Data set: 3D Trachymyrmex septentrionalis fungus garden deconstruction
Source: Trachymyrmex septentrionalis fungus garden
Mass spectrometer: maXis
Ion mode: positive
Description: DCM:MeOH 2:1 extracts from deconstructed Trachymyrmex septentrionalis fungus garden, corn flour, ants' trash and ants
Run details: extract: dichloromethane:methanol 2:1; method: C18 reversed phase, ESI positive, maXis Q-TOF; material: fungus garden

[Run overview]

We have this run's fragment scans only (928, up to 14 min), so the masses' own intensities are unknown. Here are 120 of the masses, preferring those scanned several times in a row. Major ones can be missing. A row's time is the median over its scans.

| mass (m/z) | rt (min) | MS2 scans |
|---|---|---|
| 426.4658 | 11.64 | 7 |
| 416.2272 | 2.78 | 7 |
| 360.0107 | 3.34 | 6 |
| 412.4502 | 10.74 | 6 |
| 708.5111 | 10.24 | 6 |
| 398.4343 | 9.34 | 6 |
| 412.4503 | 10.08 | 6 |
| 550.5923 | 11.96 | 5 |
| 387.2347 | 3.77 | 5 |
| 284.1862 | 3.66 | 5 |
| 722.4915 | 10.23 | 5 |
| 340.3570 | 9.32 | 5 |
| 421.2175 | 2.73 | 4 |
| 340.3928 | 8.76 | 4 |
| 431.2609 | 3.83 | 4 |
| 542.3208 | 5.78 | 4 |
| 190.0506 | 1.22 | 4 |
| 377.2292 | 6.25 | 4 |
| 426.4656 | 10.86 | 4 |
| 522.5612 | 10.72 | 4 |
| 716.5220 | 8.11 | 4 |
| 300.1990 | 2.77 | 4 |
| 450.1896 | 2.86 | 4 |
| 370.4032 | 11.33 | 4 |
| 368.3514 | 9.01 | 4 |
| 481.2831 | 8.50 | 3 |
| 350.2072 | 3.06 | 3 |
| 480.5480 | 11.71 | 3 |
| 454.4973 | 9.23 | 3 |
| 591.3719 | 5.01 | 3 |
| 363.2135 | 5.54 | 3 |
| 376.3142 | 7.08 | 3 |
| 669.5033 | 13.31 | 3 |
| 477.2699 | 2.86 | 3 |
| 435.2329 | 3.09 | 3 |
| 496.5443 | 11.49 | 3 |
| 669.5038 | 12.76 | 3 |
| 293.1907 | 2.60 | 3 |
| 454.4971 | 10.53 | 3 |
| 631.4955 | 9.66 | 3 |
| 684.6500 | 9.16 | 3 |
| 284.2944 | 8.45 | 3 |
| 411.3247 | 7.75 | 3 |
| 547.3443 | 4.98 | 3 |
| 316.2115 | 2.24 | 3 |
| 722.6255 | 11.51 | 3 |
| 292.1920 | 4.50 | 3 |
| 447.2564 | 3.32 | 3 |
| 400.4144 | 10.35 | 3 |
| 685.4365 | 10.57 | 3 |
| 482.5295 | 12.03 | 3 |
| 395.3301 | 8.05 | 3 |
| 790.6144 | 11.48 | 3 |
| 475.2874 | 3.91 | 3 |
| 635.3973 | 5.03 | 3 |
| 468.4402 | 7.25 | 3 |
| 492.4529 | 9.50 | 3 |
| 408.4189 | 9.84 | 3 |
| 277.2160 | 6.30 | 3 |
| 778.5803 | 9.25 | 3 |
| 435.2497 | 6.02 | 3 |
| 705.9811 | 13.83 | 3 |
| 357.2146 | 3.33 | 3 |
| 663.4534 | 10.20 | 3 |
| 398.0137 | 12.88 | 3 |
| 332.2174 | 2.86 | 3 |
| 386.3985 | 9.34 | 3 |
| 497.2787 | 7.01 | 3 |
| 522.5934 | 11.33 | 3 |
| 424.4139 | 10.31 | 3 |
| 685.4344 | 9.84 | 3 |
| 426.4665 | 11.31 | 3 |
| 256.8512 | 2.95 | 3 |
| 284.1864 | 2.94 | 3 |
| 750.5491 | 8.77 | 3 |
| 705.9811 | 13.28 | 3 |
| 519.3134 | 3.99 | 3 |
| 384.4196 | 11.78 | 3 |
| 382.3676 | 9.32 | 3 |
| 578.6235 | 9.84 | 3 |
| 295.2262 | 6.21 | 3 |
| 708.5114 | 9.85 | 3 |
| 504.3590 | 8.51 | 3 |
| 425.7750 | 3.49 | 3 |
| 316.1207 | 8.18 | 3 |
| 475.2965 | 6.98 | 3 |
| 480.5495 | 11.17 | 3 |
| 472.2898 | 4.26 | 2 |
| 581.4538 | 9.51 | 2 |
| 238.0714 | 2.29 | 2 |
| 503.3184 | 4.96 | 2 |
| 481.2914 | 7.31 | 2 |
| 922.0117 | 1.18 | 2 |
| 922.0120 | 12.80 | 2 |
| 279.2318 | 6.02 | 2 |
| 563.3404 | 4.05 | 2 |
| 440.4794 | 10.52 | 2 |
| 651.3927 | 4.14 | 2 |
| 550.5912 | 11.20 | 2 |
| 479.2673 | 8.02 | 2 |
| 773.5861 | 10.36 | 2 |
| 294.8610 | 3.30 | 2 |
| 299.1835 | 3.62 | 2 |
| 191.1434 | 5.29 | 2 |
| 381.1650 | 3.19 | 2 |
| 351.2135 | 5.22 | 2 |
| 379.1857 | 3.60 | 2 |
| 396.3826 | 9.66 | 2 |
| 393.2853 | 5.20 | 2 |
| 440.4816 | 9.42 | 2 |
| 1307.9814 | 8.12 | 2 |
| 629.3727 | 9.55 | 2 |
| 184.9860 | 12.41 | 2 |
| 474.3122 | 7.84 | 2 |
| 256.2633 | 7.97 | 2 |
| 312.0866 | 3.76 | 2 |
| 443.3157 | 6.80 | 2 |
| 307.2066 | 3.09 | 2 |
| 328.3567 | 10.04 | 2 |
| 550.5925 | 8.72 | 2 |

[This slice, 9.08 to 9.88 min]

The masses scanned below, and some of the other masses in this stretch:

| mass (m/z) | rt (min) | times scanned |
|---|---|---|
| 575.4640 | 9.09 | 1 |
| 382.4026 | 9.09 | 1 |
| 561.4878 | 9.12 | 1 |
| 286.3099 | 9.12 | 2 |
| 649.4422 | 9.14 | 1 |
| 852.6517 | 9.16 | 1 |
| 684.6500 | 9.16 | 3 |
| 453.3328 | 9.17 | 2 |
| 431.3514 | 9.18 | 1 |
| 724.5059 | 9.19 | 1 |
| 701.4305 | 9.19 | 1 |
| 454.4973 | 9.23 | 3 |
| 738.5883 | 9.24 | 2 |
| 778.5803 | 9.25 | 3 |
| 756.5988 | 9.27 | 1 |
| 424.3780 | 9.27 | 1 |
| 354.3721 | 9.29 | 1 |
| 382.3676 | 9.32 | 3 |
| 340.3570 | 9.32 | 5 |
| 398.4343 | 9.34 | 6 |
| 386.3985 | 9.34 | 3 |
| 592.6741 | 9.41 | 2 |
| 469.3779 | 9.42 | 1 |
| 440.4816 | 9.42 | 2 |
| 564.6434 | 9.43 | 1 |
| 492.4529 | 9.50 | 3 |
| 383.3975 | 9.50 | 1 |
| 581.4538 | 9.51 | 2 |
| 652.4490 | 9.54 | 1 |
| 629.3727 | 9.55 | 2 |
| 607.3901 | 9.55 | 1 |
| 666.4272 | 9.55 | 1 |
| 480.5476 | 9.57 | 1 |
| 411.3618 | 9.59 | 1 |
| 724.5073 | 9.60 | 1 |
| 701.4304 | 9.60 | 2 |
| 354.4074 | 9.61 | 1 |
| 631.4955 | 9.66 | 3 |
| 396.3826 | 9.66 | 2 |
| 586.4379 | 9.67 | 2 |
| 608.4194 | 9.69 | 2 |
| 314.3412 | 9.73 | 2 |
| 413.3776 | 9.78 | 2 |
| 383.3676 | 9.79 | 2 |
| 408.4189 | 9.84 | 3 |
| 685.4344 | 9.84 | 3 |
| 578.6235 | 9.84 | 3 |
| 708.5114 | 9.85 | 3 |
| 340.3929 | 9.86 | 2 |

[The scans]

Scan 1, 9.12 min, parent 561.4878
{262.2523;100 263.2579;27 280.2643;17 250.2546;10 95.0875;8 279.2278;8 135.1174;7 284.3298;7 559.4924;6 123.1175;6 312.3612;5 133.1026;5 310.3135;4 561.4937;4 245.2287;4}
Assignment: Tentative composition C36H65O4+. This spectrum alone may not be enough to confirm it. Much of the strong signal is not assigned to this ion.

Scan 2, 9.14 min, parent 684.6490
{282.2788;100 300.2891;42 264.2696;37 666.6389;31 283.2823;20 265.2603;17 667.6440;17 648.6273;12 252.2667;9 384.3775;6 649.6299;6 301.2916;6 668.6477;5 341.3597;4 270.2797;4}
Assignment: A weak lead: Cer 42:0;O4, C42H85NO5, [M+H]+.
Peaks:
m/z 264.2696 C18H34N+
m/z 270.2797 C17H36NO+
m/z 282.2788 C18H36NO+
m/z 300.2891 C18H38NO2+
m/z 648.6273 C42H82NO3+ (2 H2O lost)
m/z 666.6389 C42H84NO4+ (H2O lost)

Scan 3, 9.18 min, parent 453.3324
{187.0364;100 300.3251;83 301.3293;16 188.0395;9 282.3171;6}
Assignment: Tentative composition C28H46NaO3+. This scan alone may not settle the call.
Peaks:
m/z 187.0364 C9H8NaO3+

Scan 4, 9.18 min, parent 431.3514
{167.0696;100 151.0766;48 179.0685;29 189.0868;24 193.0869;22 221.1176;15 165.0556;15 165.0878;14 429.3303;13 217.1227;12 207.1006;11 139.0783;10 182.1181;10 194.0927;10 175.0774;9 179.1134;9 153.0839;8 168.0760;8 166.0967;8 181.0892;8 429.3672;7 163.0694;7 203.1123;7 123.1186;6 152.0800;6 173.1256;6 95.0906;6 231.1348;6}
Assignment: Tentative composition C28H47O3+.

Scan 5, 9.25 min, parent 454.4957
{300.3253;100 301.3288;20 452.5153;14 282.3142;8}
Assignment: Tentative composition C30H64NO+.
Peaks:
m/z 300.3253 C19H42NO+

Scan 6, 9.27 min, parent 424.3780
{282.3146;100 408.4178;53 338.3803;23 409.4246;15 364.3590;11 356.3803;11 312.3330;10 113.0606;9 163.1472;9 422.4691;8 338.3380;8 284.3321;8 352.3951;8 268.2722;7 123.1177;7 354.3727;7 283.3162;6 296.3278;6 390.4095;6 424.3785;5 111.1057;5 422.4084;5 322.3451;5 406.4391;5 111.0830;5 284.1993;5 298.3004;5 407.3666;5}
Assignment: Tentative composition C26H50NO3+.
Peaks:
m/z 113.0606 C6H9O2+
m/z 123.1177 C9H15+
m/z 282.3146 C19H40N+
m/z 284.3321 C19H42N+
m/z 338.3803 C23H48N+ (C3H2O3 lost)
m/z 352.3951 C24H50N+ (C2O3 lost)
m/z 354.3727 C23H48NO+ (C3H2O2 lost)
m/z 364.3590 C24H46NO+ (C2H4O2 lost)
m/z 424.3785 precursor

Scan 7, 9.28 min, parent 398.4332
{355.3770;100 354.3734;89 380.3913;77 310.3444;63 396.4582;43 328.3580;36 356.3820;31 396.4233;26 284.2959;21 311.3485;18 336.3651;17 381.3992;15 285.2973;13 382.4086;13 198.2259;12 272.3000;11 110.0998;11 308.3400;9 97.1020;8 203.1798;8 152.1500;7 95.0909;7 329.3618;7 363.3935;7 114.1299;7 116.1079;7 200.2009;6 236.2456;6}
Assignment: Tentative composition C26H56NO+. This scan alone may not settle the call. Much of the strong signal is not assigned to this ion.

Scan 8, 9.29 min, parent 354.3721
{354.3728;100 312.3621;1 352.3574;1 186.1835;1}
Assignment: Ion C23H48NO+, likely [M+H]+ of C23H47NO; structure open.

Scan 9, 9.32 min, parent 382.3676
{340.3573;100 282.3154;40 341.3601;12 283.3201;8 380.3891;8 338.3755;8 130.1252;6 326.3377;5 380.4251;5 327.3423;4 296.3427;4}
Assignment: Composition C24H48NO2+; not identified further. This scan alone may not settle the call.
Peaks:
m/z 282.3154 C19H40N+
m/z 340.3573 C22H46NO+ (C2H2O lost)

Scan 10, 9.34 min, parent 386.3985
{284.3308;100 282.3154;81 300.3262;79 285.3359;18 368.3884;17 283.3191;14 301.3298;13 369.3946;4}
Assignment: Ion C24H52NO2+, likely [M+H]+ of C24H51NO2; structure open.
Peaks:
m/z 282.3154 C19H40N+
m/z 284.3308 C19H42N+
m/z 300.3262 C19H42NO+ (C5H10O lost)
m/z 368.3884 C24H50NO+ (H2O lost)

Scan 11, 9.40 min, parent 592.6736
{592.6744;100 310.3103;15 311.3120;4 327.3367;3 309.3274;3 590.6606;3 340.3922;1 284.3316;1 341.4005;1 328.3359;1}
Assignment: Tentative composition C41H86N+.

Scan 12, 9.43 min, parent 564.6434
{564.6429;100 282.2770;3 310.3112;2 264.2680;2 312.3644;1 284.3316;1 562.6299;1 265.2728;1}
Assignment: Composition C39H82N+; not identified further.

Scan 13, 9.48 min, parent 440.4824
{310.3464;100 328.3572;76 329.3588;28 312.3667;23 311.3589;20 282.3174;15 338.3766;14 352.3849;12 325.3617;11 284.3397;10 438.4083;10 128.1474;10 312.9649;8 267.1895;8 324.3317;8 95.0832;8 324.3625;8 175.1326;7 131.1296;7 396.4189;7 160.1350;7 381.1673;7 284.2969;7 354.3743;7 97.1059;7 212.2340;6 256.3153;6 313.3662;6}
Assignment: Tentative composition C29H62NO+.
Peaks:
m/z 282.3174 C19H40N+
m/z 284.2969 C18H38NO+
m/z 310.3464 C21H44N+
m/z 324.3625 C22H46N+
m/z 328.3572 C21H46NO+
m/z 354.3743 C23H48NO+ (C6H14 lost)
m/z 396.4189 C26H54NO+ (C3H8 lost)
Possible structures (probability):
0.10 2-hydroxyethyl-methyl-octadecyl-octylazanium, CCCCCCCCCCCCCCCCCC[N+](C)(CCO)CCCCCCCC as [M]+
0.03 1-aminononacosan-2-ol, CCCCCCCCCCCCCCCCCCCCCCCCCCCC(O)CN as [M+H]+
0.87 other

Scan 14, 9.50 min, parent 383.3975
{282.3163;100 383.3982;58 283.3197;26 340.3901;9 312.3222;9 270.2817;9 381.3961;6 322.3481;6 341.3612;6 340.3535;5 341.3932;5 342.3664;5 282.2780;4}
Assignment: Tentative composition C24H51N2O+. This scan alone may not settle the call.
Peaks:
m/z 270.2817 C17H36NO+
m/z 282.3163 C19H40N+
m/z 322.3481 C22H44N+ (C2H7NO lost)
m/z 383.3982 precursor

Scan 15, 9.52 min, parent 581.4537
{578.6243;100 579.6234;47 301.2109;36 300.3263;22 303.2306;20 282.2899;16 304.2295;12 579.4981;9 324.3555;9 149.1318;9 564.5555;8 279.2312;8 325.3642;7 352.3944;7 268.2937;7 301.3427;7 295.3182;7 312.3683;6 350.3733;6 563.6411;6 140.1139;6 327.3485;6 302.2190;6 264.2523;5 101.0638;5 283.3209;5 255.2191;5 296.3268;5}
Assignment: Composition C36H62NaO4+; not identified further. This scan alone may not settle the call. Much of the strong signal is not assigned to this ion.

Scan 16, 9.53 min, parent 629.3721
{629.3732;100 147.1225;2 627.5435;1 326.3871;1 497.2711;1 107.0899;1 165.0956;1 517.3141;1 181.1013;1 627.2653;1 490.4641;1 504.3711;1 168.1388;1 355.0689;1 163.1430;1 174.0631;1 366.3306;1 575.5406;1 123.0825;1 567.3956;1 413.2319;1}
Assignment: Tentative composition C38H55NaO4P+. Another ion of the same compound would help confirm this.

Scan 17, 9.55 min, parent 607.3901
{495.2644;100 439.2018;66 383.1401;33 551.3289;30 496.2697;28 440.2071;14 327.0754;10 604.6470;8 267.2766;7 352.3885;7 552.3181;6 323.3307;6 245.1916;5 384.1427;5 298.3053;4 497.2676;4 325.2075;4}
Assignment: Ion C38H56O4P+, likely [M+H]+ of C38H55O4P; structure open. Class: Organic phosphoric acids and derivatives.
Peaks:
m/z 245.1916 C17H25O+
m/z 323.3307 C22H43O+
m/z 383.1401 C22H24O4P+
m/z 439.2018 C26H32O4P+
m/z 495.2644 C30H40O4P+
m/z 551.3289 C34H48O4P+ (C4H8 lost)
Possible structures for C38H55O4P [M+H]+ (probability):
0.20 CC(C)(C)c1ccc(OP(=O)(Oc2ccc(C(C)(C)C)cc2C(C)(C)C)Oc2ccc(C(C)(C)C)cc2C(C)(C)C)cc1 (in silico)
0.80 other

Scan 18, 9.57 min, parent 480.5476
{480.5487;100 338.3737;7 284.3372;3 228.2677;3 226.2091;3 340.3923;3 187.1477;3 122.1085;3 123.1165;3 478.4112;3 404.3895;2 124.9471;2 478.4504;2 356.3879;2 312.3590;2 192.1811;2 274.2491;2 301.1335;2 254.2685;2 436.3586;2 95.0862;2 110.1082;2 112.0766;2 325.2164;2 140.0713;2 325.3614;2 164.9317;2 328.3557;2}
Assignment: Tentative composition C33H70N+. This scan alone may not settle the call.

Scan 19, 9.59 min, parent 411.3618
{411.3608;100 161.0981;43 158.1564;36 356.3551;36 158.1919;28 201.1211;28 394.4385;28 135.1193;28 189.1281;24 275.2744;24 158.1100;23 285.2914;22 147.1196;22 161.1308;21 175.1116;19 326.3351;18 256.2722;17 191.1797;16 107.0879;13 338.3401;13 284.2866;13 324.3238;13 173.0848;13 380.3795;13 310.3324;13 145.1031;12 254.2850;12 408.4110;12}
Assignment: Tentative composition C29H47O+.

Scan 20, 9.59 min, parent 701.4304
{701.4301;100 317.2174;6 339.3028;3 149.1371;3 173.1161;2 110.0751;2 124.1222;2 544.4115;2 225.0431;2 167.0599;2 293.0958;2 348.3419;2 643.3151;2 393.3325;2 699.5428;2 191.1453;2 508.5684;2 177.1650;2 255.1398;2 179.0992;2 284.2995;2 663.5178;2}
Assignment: Tentative composition C42H63NaO5P+. Another ion of the same compound would help confirm this.

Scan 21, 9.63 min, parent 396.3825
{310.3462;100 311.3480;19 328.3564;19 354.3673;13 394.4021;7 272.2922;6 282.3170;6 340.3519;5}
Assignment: Tentative composition C25H50NO2+. This scan alone may not settle the call.
Peaks:
m/z 282.3170 C19H40N+
m/z 310.3462 C21H44N+ (C4H6O2 lost)
m/z 328.3564 C21H46NO+ (C4H4O lost)

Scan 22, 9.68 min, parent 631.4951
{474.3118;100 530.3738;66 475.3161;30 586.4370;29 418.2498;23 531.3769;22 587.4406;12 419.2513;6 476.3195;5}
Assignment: Tentative composition C37H68NaO6+. This scan alone may not settle the call. Much of the strong signal is not assigned to this ion.

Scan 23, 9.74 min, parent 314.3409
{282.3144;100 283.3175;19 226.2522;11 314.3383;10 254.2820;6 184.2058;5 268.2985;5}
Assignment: Tentative composition C20H44NO+. This scan alone may not settle the call.

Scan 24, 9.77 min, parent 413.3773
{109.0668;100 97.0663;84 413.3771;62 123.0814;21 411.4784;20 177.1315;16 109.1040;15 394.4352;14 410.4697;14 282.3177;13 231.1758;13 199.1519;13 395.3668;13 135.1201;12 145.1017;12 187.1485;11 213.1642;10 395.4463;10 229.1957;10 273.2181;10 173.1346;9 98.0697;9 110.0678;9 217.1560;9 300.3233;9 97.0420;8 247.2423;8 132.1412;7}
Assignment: Composition C29H49O+; not identified further. This scan alone may not settle the call. Much of the strong signal is not assigned to this ion.

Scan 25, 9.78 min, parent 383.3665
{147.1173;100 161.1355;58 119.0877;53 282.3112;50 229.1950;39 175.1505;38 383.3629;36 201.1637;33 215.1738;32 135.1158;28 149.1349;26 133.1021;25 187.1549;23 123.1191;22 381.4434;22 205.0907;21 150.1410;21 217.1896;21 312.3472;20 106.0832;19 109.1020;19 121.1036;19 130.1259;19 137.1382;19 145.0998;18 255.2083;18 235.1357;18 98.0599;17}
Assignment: Tentative composition C28H47+.

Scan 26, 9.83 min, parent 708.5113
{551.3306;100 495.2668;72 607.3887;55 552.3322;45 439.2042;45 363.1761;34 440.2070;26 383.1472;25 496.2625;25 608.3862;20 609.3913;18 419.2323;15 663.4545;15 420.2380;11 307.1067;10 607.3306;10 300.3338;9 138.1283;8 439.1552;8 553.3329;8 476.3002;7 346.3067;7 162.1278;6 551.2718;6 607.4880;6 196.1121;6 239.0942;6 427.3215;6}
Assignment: Precursor loses C2H7N to 663.4545. Fragments with one fitting formula: 162.1278 C11H16N+, 138.1283 C9H16N+.

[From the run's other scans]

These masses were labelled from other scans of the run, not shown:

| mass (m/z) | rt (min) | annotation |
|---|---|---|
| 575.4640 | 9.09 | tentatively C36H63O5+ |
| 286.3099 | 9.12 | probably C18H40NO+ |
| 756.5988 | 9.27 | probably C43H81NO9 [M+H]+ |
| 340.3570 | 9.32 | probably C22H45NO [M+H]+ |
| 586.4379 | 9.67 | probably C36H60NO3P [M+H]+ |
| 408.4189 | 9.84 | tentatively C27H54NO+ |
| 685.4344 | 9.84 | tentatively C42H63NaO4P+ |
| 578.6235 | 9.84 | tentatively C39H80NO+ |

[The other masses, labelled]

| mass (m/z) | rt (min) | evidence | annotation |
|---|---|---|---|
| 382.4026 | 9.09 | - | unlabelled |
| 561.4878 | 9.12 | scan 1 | tentatively C36H65O4+ (the spectrum may be mixed) |
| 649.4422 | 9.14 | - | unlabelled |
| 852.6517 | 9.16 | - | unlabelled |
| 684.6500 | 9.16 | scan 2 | tentatively Cer 42:0;O4, C42H85NO5 [M+H]+ |
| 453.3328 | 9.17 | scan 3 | tentatively C28H46NaO3+ |
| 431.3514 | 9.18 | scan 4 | tentatively C28H47O3+ |
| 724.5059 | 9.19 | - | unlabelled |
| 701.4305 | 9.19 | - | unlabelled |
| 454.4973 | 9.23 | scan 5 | tentatively C30H64NO+ |
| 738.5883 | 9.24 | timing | probably [M+H-H2O]+ of the molecule that gives 756.5988 (C43H81NO9) |
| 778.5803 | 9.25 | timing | probably [M+Na]+ of the molecule that gives 756.5988 (C43H81NO9) |
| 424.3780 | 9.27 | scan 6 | tentatively C26H50NO3+ |
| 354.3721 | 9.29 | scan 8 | probably C23H47NO [M+H]+ |
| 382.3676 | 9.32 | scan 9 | probably C24H48NO2+ |
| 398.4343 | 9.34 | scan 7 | tentatively C26H56NO+ (the spectrum may be mixed) |
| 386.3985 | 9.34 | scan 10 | probably C24H51NO2 [M+H]+ |
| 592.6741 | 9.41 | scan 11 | tentatively C41H86N+ |
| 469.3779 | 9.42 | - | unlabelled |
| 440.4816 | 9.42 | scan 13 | tentatively C29H62NO+ |
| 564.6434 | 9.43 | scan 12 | probably C39H82N+ |
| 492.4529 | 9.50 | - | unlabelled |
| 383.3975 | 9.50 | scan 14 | tentatively C24H51N2O+ |
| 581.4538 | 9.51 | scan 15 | probably C36H62NaO4+ (the spectrum may be mixed) |
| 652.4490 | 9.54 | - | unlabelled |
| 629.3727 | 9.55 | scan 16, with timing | probably [M+Na]+ of the molecule that gives 607.3901 (C38H55O4P) |
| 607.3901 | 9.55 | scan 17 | probably C38H55O4P [M+H]+ |
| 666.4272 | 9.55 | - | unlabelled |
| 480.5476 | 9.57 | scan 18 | tentatively C33H70N+ |
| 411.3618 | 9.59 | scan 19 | tentatively C29H47O+ |
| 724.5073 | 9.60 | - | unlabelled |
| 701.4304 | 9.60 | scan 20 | tentatively C42H63NaO5P+ |
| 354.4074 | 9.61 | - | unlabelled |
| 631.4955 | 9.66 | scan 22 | tentatively C37H68NaO6+ (the spectrum may be mixed) |
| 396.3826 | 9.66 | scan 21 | tentatively C25H50NO2+ |
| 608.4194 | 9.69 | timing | probably [M+Na]+ of the molecule that gives 586.4379 (C36H60NO3P) |
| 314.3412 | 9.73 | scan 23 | tentatively C20H44NO+ |
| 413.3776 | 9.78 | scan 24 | probably C29H49O+ (the spectrum may be mixed) |
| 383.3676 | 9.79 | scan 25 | tentatively C28H47+ |
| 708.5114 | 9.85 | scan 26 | unlabelled |
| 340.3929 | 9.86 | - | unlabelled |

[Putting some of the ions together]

- At 9.27 min, 3 masses probably come from one molecule, C43H81NO9: 756.5988 [M+H]+, 778.5803 [M+Na]+ and 738.5883 [M+H-H2O]+.
- At 9.55 min, 2 masses probably come from one molecule, C38H55O4P: 607.3901 [M+H]+ and 629.3727 [M+Na]+.
- At 9.67 min, 2 masses probably come from one molecule, C36H60NO3P: 586.4379 [M+H]+ and 608.4194 [M+Na]+.